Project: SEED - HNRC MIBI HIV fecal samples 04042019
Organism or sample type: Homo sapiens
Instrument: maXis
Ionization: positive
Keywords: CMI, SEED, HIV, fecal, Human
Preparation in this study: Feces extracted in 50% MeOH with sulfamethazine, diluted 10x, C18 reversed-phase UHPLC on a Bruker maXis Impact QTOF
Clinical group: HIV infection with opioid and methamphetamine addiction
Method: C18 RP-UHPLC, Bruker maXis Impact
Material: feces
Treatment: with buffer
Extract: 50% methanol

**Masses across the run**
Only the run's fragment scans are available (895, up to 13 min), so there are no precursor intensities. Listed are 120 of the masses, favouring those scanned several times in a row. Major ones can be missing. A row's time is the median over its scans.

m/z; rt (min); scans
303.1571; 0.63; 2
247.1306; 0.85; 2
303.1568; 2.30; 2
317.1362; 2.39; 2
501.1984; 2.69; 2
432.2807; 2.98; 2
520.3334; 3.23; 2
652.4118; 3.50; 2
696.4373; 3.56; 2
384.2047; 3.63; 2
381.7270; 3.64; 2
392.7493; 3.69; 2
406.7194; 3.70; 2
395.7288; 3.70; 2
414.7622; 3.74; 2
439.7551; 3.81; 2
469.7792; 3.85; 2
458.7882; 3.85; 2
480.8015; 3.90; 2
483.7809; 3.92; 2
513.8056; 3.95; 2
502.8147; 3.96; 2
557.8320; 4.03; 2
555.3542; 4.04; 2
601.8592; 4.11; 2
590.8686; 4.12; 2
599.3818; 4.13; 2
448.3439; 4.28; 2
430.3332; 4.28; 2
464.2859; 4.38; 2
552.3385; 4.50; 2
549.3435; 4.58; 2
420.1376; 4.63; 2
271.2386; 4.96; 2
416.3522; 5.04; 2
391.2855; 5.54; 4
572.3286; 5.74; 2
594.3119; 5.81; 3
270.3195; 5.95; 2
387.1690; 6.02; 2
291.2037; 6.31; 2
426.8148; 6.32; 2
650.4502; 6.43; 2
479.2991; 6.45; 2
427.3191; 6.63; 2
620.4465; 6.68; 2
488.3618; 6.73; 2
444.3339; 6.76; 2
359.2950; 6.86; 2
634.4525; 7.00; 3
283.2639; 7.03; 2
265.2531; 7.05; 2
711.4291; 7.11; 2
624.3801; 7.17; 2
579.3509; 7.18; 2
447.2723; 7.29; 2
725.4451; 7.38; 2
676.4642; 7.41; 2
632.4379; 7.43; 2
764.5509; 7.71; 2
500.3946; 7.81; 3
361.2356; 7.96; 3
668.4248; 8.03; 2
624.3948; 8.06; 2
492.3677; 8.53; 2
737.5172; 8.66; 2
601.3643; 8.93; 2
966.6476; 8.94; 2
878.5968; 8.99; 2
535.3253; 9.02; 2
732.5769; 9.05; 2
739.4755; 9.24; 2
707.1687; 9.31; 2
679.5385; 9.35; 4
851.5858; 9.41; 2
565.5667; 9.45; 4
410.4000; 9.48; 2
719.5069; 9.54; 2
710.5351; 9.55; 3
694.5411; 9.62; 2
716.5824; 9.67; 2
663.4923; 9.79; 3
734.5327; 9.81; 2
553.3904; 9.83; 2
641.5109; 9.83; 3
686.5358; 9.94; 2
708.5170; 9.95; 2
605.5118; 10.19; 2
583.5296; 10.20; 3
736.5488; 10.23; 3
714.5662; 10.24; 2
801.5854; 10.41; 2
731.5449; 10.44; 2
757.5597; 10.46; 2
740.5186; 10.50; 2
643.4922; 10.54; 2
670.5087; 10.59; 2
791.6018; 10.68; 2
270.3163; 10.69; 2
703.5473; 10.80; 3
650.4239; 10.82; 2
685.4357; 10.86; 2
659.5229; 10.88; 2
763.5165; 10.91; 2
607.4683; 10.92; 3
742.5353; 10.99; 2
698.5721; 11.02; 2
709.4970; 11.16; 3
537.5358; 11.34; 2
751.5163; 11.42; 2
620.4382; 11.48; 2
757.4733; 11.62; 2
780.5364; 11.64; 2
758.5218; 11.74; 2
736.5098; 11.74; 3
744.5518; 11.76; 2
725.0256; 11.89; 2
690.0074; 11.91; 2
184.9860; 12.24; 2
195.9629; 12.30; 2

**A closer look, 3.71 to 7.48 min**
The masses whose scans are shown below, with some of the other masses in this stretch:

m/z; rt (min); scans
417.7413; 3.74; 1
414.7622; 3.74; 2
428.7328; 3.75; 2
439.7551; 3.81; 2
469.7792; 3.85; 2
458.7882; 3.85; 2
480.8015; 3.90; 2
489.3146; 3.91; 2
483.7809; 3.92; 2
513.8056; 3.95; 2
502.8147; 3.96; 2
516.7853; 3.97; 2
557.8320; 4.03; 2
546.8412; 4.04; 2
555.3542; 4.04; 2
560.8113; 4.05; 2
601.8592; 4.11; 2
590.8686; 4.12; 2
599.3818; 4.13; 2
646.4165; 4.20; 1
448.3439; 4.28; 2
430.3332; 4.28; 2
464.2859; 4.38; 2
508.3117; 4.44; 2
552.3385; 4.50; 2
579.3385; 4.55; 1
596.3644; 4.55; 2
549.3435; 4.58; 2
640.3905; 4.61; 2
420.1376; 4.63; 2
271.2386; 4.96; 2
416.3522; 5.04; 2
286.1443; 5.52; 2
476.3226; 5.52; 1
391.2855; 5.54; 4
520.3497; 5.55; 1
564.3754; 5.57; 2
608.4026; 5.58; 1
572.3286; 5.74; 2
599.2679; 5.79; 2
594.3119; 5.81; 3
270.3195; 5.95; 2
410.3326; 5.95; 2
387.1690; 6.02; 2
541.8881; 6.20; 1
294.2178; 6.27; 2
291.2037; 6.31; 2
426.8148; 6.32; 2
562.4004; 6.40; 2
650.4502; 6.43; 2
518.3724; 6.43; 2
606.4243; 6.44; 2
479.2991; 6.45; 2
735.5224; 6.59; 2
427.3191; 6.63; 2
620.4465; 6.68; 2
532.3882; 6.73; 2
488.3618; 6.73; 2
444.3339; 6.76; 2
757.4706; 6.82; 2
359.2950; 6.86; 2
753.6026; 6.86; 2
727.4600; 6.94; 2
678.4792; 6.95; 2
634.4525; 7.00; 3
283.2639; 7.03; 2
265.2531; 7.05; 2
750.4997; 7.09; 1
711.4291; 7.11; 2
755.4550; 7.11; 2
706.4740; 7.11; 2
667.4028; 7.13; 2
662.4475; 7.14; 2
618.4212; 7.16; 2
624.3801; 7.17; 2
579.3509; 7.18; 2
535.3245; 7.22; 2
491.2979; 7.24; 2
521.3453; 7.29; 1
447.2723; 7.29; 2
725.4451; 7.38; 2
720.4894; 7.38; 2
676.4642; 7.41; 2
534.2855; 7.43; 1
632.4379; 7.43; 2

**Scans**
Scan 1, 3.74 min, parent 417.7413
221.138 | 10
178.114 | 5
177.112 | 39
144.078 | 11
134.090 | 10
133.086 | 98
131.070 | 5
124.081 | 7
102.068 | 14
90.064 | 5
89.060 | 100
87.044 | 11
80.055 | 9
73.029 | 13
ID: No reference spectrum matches. No confident formula. Low-mass fragments fit 133.086 C6H13O3+, 131.070 C6H11O3+, 89.060 C4H9O2+, 87.044 C4H7O2+, 73.029 C3H5O2+. Often a marker: 133.086 (polyethylene glycol unit), 89.060 (polyethylene glycol unit); isomers are possible.

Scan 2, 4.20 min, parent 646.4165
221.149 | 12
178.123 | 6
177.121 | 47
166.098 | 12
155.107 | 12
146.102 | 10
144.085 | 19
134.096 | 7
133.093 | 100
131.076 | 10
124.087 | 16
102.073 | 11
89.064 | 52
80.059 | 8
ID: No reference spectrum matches. No confident formula. Low-mass fragments fit 166.098 C8H12N3O+, 155.107 C9H15O2+, 124.087 C6H10N3+.

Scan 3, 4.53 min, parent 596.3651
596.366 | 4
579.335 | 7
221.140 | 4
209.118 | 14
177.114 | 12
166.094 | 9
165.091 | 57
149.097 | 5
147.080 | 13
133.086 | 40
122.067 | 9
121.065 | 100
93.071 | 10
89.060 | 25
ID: [M+NH4]+ of C28H50O12, probably OCCOCCOCCOCCOCCOCCOCCOCCOCCOCCOCCOc1ccccc1. Class: Phenol ethers.
Chance of each structure for C28H50O12 [M+NH4]+:
  OCCOCCOCCOCCOCCOCCOCCOCCOCCOCCOCCOc1ccccc1 75%
  not listed 25%

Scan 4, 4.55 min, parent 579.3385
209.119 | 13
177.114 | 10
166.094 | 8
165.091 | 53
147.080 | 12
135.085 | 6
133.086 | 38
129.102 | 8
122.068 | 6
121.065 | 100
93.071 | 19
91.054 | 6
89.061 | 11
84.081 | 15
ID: Appears at about the same time as scan 3, and the two masses fit one molecule, C28H50O12, as [M+NH4]+ there and [M+H]+ here. Going by this scan only: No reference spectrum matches. No confident formula. Low-mass fragments fit 133.086 C6H13O3+, 121.065 C8H9O+, 84.081 C5H10N+. Often a marker: 133.086 (polyethylene glycol unit); isomers are possible.

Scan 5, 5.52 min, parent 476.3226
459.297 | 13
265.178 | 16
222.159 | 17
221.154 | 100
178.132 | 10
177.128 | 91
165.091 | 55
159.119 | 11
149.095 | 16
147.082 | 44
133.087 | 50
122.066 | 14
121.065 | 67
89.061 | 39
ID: Assigned ions: 221.154 C14H21O2+, 177.128 C12H17O+, 165.091 C10H13O2+, 121.065 C8H9O+. Ion C24H46NO8+, likely [M+NH4]+ of C24H42O8; structure open. Class: Benzene and substituted derivatives.
Chance of each structure for C24H42O8 [M+NH4]+:
  CC(C)(C)c1ccc(OCCOCCOCCOCCOCCOCCOCCO)cc1 (in silico) 20%
  not listed 80%

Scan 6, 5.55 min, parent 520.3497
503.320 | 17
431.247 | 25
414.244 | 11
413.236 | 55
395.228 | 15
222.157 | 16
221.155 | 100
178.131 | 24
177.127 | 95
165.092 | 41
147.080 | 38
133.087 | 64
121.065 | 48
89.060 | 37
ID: Assigned ions: 221.155 C14H21O2+, 177.127 C12H17O+, 133.087 C6H13O3+. Ion C26H50NO9+, likely [M+NH4]+ of C26H46O9; structure open.
Chance of each structure for C26H46O9 [M+NH4]+:
  CC(C)(C)c1ccc(OCCOCCOCCOCCOCCOCCOCCOCCO)cc1 (in silico) 13%
  not listed 87%

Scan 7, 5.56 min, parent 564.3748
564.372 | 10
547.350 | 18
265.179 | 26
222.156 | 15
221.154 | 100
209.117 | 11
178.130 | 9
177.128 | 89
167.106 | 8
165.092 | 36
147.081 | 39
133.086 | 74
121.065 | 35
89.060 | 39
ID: Fragment formulas: 221.154 C14H21O2+, 177.128 C12H17O+, 133.086 C6H13O3+, 89.060 C4H9O2+. Ion C28H54NO10+, likely [M+NH4]+ of C28H50O10; structure open. Class: Benzene and substituted derivatives.
Chance of each structure for C28H50O10 [M+NH4]+:
  CC(C)(C)c1ccc(OCCOCCOCCOCCOCCOCCOCCOCCOCCO)cc1 (in silico) 19%
  not listed 81%

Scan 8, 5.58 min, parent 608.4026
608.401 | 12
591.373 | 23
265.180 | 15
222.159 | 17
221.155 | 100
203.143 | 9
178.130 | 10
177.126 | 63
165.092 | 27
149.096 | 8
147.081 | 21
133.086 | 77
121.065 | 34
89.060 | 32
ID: Ion C30H58NO11+, likely [M+NH4]+ of C30H54O11; structure open. Class: Benzene and substituted derivatives.
Chance of each structure for C30H54O11 [M+NH4]+:
  CC(C)(C)c1ccc(OCCOCCOCCOCCOCCOCCOCCOCCOCCOCCO)cc1 (in silico) 20%
  CCCCc1ccc(OCCOCCOCCOCCOCCOCCOCCOCCOCCOCCO)cc1 6%
  not listed 74%

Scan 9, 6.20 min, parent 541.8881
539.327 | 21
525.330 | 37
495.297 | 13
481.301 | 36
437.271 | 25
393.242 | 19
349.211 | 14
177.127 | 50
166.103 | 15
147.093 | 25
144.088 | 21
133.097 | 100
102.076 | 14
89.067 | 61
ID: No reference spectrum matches. No confident formula. Low-mass fragments fit 133.097 C5H13N2O2+.

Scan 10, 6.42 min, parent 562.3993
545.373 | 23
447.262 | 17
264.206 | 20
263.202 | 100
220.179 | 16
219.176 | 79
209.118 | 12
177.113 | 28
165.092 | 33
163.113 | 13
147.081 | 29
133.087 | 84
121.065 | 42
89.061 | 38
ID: Ion C29H56NO9+, likely [M+NH4]+ of C29H52O9; structure open. Class: Benzene and substituted derivatives.

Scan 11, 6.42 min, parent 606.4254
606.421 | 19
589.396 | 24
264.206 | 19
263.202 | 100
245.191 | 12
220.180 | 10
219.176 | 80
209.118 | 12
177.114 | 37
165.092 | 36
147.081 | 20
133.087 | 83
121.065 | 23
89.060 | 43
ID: Ion C31H60NO10+, likely [M+NH4]+ of C31H56O10; structure open.
Chance of each structure for C31H56O10 [M+NH4]+:
  CCCCCCCc1ccc(OCCOCCOCCOCCOCCOCCOCCOCCOCCO)cc1 (in silico) 11%
  CC(C)CC(C)(C)c1ccc(OCCOCCOCCOCCOCCOCCOCCOCCOCCO)cc1 (in silico) 6%
  not listed 83%

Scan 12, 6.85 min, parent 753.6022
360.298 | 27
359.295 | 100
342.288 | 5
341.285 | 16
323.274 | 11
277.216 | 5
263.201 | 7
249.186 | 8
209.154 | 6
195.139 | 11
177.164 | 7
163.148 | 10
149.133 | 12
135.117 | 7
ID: The ion is C48H81O6+. Class: Steroids and steroid derivatives.

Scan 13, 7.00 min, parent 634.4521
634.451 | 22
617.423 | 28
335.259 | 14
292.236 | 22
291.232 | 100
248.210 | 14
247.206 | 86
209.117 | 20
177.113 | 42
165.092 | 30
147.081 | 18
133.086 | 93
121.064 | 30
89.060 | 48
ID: Fragments: 291.232 C19H31O2+, 247.206 C17H27O+, 177.113 C8H17O4+, 133.086 C6H13O3+, 121.064 C8H9O+, 89.060 C4H9O2+. Level 3: C33H60O10 | [M+NH4]+ | Nonoxynol-9 or isomer | O(CCOCCOCCOCCOCCO)CCOCCOCCOCCOc1ccc(CCCCCCCCC)cc1. Class: Phenol ethers.

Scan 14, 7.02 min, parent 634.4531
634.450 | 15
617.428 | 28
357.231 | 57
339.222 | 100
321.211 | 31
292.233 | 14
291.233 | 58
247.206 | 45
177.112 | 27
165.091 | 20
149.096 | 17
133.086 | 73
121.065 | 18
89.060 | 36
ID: The ion is C33H64NO10+.

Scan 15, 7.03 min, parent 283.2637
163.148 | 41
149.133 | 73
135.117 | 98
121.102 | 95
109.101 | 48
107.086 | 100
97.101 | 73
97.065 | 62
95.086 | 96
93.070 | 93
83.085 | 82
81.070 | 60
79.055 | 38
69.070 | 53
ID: The ion is C18H35O2+. Class: Fatty Acyls.

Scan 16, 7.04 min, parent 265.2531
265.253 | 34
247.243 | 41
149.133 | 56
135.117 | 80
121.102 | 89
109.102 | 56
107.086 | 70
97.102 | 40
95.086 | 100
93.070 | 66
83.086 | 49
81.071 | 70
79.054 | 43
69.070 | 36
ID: The ion is C18H33O+. Class: Fatty Acyls.

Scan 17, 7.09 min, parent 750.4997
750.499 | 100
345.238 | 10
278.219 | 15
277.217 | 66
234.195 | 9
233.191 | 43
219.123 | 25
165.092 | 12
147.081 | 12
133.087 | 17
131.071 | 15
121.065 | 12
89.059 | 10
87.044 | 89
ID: Peaks explained: 277.217 C18H29O2+, 87.044 C4H7O2+. [M+NH4]+ of C38H68O13; a weak lead is CCCCCCCCc1ccc(OCCOCCOCCOCCOCCOCCOCCOCCOCCOCCOCCOC(C)=O)cc1 or something close to it.

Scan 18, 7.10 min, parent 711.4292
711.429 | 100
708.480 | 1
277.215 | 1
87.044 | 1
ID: The ion is C36H64NaO12+. Another ion of the same compound would help confirm this.

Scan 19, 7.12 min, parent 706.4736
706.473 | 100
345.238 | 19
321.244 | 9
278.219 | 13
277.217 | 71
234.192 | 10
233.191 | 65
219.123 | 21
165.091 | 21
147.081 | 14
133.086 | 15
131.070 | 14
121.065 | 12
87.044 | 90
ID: Ion C36H68NO12+, likely [M+NH4]+ of C36H64O12; structure open.
Chance of each structure for C36H64O12 [M+NH4]+:
  CCCCCCCCc1ccc(OCCOCCOCCOCCOCCOCCOCCOCCOCCOCCOC(C)=O)cc1 20%
  CC(=O)OCCOCCOCCOCCOCCOCCOCCOCCOCCOCCOc1ccc(C(C)(C)CC(C)(C)C)cc1 (in silico) 13%
  not listed 67%

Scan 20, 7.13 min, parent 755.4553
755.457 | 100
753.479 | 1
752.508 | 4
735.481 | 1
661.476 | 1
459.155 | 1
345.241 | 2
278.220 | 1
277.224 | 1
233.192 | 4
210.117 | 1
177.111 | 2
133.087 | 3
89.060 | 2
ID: Comes out with scan 17, and together they fit one molecule, C38H68O13, as [M+NH4]+ there and [M+Na]+ here. The ion is then C38H68NaO13+.

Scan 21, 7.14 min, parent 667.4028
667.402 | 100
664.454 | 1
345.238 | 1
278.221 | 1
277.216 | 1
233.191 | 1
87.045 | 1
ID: The ion is C34H60NaO11+. Another ion of the same compound would help confirm this.

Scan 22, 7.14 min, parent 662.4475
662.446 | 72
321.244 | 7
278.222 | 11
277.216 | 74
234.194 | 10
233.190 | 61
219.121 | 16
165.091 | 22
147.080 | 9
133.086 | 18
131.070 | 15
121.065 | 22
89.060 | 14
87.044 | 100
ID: Assigned product ions: 277.216 C18H29O2+, 233.190 C16H25O+, 165.091 C10H13O2+, 133.086 C6H13O3+, 121.065 C8H9O+, 87.044 C4H7O2+. [M+NH4]+ of C34H60O11; a weak lead is CCCCCCCCc1ccc(OCCOCCOCCOCCOCCOCCOCCOCCOCCOC(C)=O)cc1 or something close to it.
Chance of each structure for C34H60O11 [M+NH4]+:
  CCCCCCCCc1ccc(OCCOCCOCCOCCOCCOCCOCCOCCOCCOC(C)=O)cc1 22%
  CC(=O)OCCOCCOCCOCCOCCOCCOCCOCCOCCOc1ccc(C(C)(C)CC(C)(C)C)cc1 (in silico) 6%
  not listed 72%

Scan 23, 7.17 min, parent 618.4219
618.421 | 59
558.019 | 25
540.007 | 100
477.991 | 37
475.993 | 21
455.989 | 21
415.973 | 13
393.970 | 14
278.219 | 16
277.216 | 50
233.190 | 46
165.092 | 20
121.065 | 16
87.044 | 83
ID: The ion is C32H60NO10+.

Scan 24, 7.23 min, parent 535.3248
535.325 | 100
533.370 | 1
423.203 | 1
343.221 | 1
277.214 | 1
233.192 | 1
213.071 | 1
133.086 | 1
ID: Ion formula probably C28H48NaO8+. A better scan would help confirm this.

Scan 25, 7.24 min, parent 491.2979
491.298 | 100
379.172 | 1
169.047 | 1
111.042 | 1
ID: Ion formula probably C26H44NaO7+.
Chance of each structure for C26H44O7 [M+Na]+:
  simplexin B, CCCC(=O)OC1(C)CCC(O)C(C)(O)CC2OC1C1C(C(C)C)CCC(C)(OC(C)=O)C21 11%
  not listed 89%

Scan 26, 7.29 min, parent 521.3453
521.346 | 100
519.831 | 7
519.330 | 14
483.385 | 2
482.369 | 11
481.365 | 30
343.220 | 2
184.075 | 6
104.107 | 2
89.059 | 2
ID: Ion formula probably C28H50NaO7+. Another ion of the same compound would help confirm this.

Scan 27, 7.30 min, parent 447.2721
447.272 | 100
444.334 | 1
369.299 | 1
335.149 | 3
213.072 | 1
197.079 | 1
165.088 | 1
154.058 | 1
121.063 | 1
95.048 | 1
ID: Fragments: 197.079 C8H14NaO4+, 121.063 C6H10NaO+. Ion formula probably C24H40NaO6+.

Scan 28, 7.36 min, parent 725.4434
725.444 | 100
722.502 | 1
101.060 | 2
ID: Ion C37H66NaO12+, likely [M+Na]+ of C37H66O12; structure open. Another ion of the same compound would help confirm this.

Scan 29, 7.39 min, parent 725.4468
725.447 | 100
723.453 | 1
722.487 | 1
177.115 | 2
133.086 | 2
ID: The ion is C37H66NaO12+. Another ion of the same compound would help confirm this.

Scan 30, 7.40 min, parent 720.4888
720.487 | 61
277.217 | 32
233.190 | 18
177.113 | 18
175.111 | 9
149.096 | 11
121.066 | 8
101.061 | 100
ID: Appears at about the same time as scan 28, and together they fit one molecule, C37H66O12, as [M+Na]+ there and [M+NH4]+ here. That would make the ion C37H70NO12+.
Chance of each structure for C37H66O12 [M+NH4]+:
  CCCCCCCCc1ccc(OCCOCCOCCOCCOCCOCCOCCOCCOCCOCCOC(=O)CC)cc1 (in silico) 13%
  CCC(=O)OCCOCCOCCOCCOCCOCCOCCOCCOCCOCCOc1ccc(C(C)(C)CC(C)(C)C)cc1 (in silico) 5%
  CCCCCCCCc1ccc(OCCOCCOCCOCCOCCOCCOCCOCCOCCOCCC(=O)OCC)cc1 4%
  not listed 78%

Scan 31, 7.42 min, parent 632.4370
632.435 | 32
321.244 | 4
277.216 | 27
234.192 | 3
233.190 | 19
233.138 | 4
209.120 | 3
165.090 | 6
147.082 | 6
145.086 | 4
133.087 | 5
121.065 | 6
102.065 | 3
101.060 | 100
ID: Ion C33H62NO10+, likely [M+NH4]+ of C33H58O10; structure open.
Chance of each structure for C33H58O10 [M+NH4]+:
  CCC(=O)OCCOCCOCCOCCOCCOCCOCCOCCOc1ccc(C(C)(C)CC(C)(C)C)cc1 (in silico) 8%
  CCCCCCCCc1ccc(OCCOCCOCCOCCOCCOCCOCCOCCC(=O)OCC)cc1 3%
  not listed 89%

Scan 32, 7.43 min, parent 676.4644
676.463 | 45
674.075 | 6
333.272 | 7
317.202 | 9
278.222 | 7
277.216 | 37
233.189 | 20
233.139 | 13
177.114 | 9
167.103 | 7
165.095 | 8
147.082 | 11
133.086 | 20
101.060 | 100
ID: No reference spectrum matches. No confident formula. Low-mass fragments fit 133.086 C6H13O3+, 101.060 C5H9O2+. Often a marker: 133.086 (polyethylene glycol unit); isomers are possible.

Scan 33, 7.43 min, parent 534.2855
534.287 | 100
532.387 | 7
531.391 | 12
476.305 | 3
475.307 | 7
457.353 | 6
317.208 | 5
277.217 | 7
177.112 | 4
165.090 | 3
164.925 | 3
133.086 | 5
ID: Ion formula probably C27H45NNaO6S+. A better scan would help confirm this.

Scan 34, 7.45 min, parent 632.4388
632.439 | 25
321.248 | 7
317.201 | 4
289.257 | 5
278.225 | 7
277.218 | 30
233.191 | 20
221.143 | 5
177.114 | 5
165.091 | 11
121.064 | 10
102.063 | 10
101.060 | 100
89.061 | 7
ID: Ion C33H62NO10+, likely [M+NH4]+ of C33H58O10; structure open.
Chance of each structure for C33H58O10 [M+NH4]+:
  CCC(=O)OCCOCCOCCOCCOCCOCCOCCOCCOc1ccc(C(C)(C)CC(C)(C)C)cc1 (in silico) 8%
  CCCCCCCCc1ccc(OCCOCCOCCOCCOCCOCCOCCOCCC(=O)OCC)cc1 3%
  not listed 89%

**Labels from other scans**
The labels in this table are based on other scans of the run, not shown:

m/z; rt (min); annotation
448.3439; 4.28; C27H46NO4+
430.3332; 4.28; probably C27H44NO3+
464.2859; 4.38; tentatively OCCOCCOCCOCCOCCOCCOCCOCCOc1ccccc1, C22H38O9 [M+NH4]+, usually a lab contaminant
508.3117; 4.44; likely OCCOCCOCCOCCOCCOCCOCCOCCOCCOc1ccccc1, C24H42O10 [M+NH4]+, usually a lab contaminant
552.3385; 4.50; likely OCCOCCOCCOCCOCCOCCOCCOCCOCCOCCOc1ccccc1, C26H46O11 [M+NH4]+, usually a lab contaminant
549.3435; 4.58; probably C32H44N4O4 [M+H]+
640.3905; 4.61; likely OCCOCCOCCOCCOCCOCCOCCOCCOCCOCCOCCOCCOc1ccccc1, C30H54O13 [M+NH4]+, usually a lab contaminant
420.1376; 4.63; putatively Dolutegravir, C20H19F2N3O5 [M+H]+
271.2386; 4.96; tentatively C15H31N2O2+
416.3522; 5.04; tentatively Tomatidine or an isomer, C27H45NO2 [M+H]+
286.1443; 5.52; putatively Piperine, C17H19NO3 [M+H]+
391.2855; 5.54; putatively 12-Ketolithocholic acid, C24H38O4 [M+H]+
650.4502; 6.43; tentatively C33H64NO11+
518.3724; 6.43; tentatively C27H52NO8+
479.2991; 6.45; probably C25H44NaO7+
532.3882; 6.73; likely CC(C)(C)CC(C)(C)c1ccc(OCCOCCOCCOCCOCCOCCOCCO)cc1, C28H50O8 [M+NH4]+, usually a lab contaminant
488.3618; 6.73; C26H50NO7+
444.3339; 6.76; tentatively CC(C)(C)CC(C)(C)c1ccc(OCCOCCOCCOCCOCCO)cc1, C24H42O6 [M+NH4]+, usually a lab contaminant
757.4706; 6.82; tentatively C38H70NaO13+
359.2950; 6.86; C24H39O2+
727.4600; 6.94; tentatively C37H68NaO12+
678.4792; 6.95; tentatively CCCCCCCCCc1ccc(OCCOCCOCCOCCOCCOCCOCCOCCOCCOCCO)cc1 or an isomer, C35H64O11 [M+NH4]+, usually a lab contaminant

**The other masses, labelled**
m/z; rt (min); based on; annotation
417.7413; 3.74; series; probably a PEG-type polymer or detergent, one of a series with steps of C2H4O
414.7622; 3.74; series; probably a PEG-type polymer or detergent, one of a series with steps of C2H4O
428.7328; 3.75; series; probably a PEG-type polymer or detergent, one of a series with steps of C2H4O
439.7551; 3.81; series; probably a PEG-type polymer or detergent, one of a series with steps of C2H4O
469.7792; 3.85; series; probably a PEG-type polymer or detergent, one of a series with steps of C2H4O
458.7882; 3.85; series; probably a PEG-type polymer or detergent, one of a series with steps of C2H4O
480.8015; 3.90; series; probably a PEG-type polymer or detergent, one of a series with steps of C2H4O
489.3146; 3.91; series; probably a PEG-type polymer or detergent, one of a series with steps of C2H4O
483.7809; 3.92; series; probably a PEG-type polymer or detergent, one of a series with steps of C2H4O
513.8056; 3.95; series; probably a PEG-type polymer or detergent, one of a series with steps of C2H4O
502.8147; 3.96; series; probably a PEG-type polymer or detergent, one of a series with steps of C2H4O
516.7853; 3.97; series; probably a PEG-type polymer or detergent, one of a series with steps of C2H4O
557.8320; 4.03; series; probably a PEG-type polymer or detergent, one of a series with steps of C2H4O
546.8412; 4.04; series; probably a PEG-type polymer or detergent, one of a series with steps of C2H4O
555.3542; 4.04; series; probably a PEG-type polymer or detergent, one of a series with steps of C2H4O
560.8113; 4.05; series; probably a PEG-type polymer or detergent, one of a series with steps of C2H4O
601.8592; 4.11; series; probably a PEG-type polymer or detergent, one of a series with steps of C2H4O
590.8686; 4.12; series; probably a PEG-type polymer or detergent, one of a series with steps of C2H4O
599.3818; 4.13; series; probably a PEG-type polymer or detergent, one of a series with steps of C2H4O
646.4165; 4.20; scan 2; unassigned
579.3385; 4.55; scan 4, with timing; probably [M+H]+ of the molecule that gives 596.3644 (likely OCCOCCOCCOCCOCCOCCOCCOCCOCCOCCOCCOc1ccccc1), usually a lab contaminant
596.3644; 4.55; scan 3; likely OCCOCCOCCOCCOCCOCCOCCOCCOCCOCCOCCOc1ccccc1, C28H50O12 [M+NH4]+, usually a lab contaminant
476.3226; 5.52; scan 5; probably C24H42O8 [M+NH4]+, in a PEG-type series, so probably a contaminant
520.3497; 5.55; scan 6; probably C26H46O9 [M+NH4]+, in a PEG-type series, so probably a contaminant
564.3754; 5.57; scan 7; probably C28H50O10 [M+NH4]+, in a PEG-type series, so probably a contaminant
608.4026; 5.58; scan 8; probably C30H54O11 [M+NH4]+, in a PEG-type series, so probably a contaminant
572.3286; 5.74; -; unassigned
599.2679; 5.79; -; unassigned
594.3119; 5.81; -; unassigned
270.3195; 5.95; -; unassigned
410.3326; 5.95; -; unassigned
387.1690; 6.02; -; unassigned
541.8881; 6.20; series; probably a PEG-type polymer or detergent, one of a series with steps of C2H4O
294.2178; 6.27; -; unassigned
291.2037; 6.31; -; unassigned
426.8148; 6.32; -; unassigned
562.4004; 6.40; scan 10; probably C29H52O9 [M+NH4]+
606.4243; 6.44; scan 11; probably C31H56O10 [M+NH4]+
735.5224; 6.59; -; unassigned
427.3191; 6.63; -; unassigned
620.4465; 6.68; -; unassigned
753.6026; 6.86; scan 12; C48H81O6+
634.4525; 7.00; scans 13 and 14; tentatively Nonoxynol-9 or an isomer, C33H60O10 [M+NH4]+, usually a lab contaminant
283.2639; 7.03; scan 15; C18H35O2+
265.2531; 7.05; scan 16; C18H33O+
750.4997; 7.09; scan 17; tentatively CCCCCCCCc1ccc(OCCOCCOCCOCCOCCOCCOCCOCCOCCOCCOCCOC(C)=O)cc1 or an isomer, C38H68O13 [M+NH4]+, usually a lab contaminant
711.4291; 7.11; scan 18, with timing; probably [M+Na]+ of the molecule that gives 706.4740 (C36H64O12), in a PEG-type series, so probably a contaminant
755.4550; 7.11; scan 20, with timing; probably [M+Na]+ of the molecule that gives 750.4997 (C38H68O13), usually a lab contaminant
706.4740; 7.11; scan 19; probably C36H64O12 [M+NH4]+, in a PEG-type series, so probably a contaminant
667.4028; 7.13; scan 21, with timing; probably [M+Na]+ of the molecule that gives 662.4475 (C34H60O11), usually a lab contaminant
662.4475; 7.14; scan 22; tentatively CCCCCCCCc1ccc(OCCOCCOCCOCCOCCOCCOCCOCCOCCOC(C)=O)cc1 or an isomer, C34H60O11 [M+NH4]+, usually a lab contaminant
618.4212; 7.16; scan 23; probably C32H60NO10+, in a PEG-type series, so probably a contaminant
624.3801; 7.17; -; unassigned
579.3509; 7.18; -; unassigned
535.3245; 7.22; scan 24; tentatively C28H48NaO8+
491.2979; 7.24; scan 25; tentatively C26H44NaO7+
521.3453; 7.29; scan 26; tentatively C28H50NaO7+
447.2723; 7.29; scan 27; tentatively C24H40NaO6+
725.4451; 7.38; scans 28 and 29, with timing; probably [M+Na]+ of the molecule that gives 720.4894 (C37H66O12)
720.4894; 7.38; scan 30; probably C37H66O12 [M+NH4]+
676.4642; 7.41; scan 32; unassigned
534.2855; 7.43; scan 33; tentatively C27H45NNaO6S+
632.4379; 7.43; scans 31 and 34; probably C33H58O10 [M+NH4]+

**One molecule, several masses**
- At 4.55 min, 2 masses probably come from one molecule, likely OCCOCCOCCOCCOCCOCCOCCOCCOCCOCCOCCOc1ccccc1 (C28H50O12), usually a lab contaminant: 596.3644 [M+NH4]+ and 579.3385 [M+H]+.
- At 7.09 min, 2 masses probably come from one molecule, tentatively CCCCCCCCc1ccc(OCCOCCOCCOCCOCCOCCOCCOCCOCCOCCOCCOC(C)=O)cc1 or an isomer (C38H68O13), usually a lab contaminant: 750.4997 [M+NH4]+ and 755.4550 [M+Na]+.
- At 7.11 min, 2 masses probably come from one molecule, C36H64O12, in a PEG-type series, so probably a contaminant: 706.4740 [M+NH4]+ and 711.4291 [M+Na]+.
- At 7.14 min, 2 masses probably come from one molecule, tentatively CCCCCCCCc1ccc(OCCOCCOCCOCCOCCOCCOCCOCCOCCOC(C)=O)cc1 or an isomer (C34H60O11), usually a lab contaminant: 662.4475 [M+NH4]+ and 667.4028 [M+Na]+.
- At 7.38 min, 2 masses probably come from one molecule, C37H66O12: 720.4894 [M+NH4]+ and 725.4451 [M+Na]+.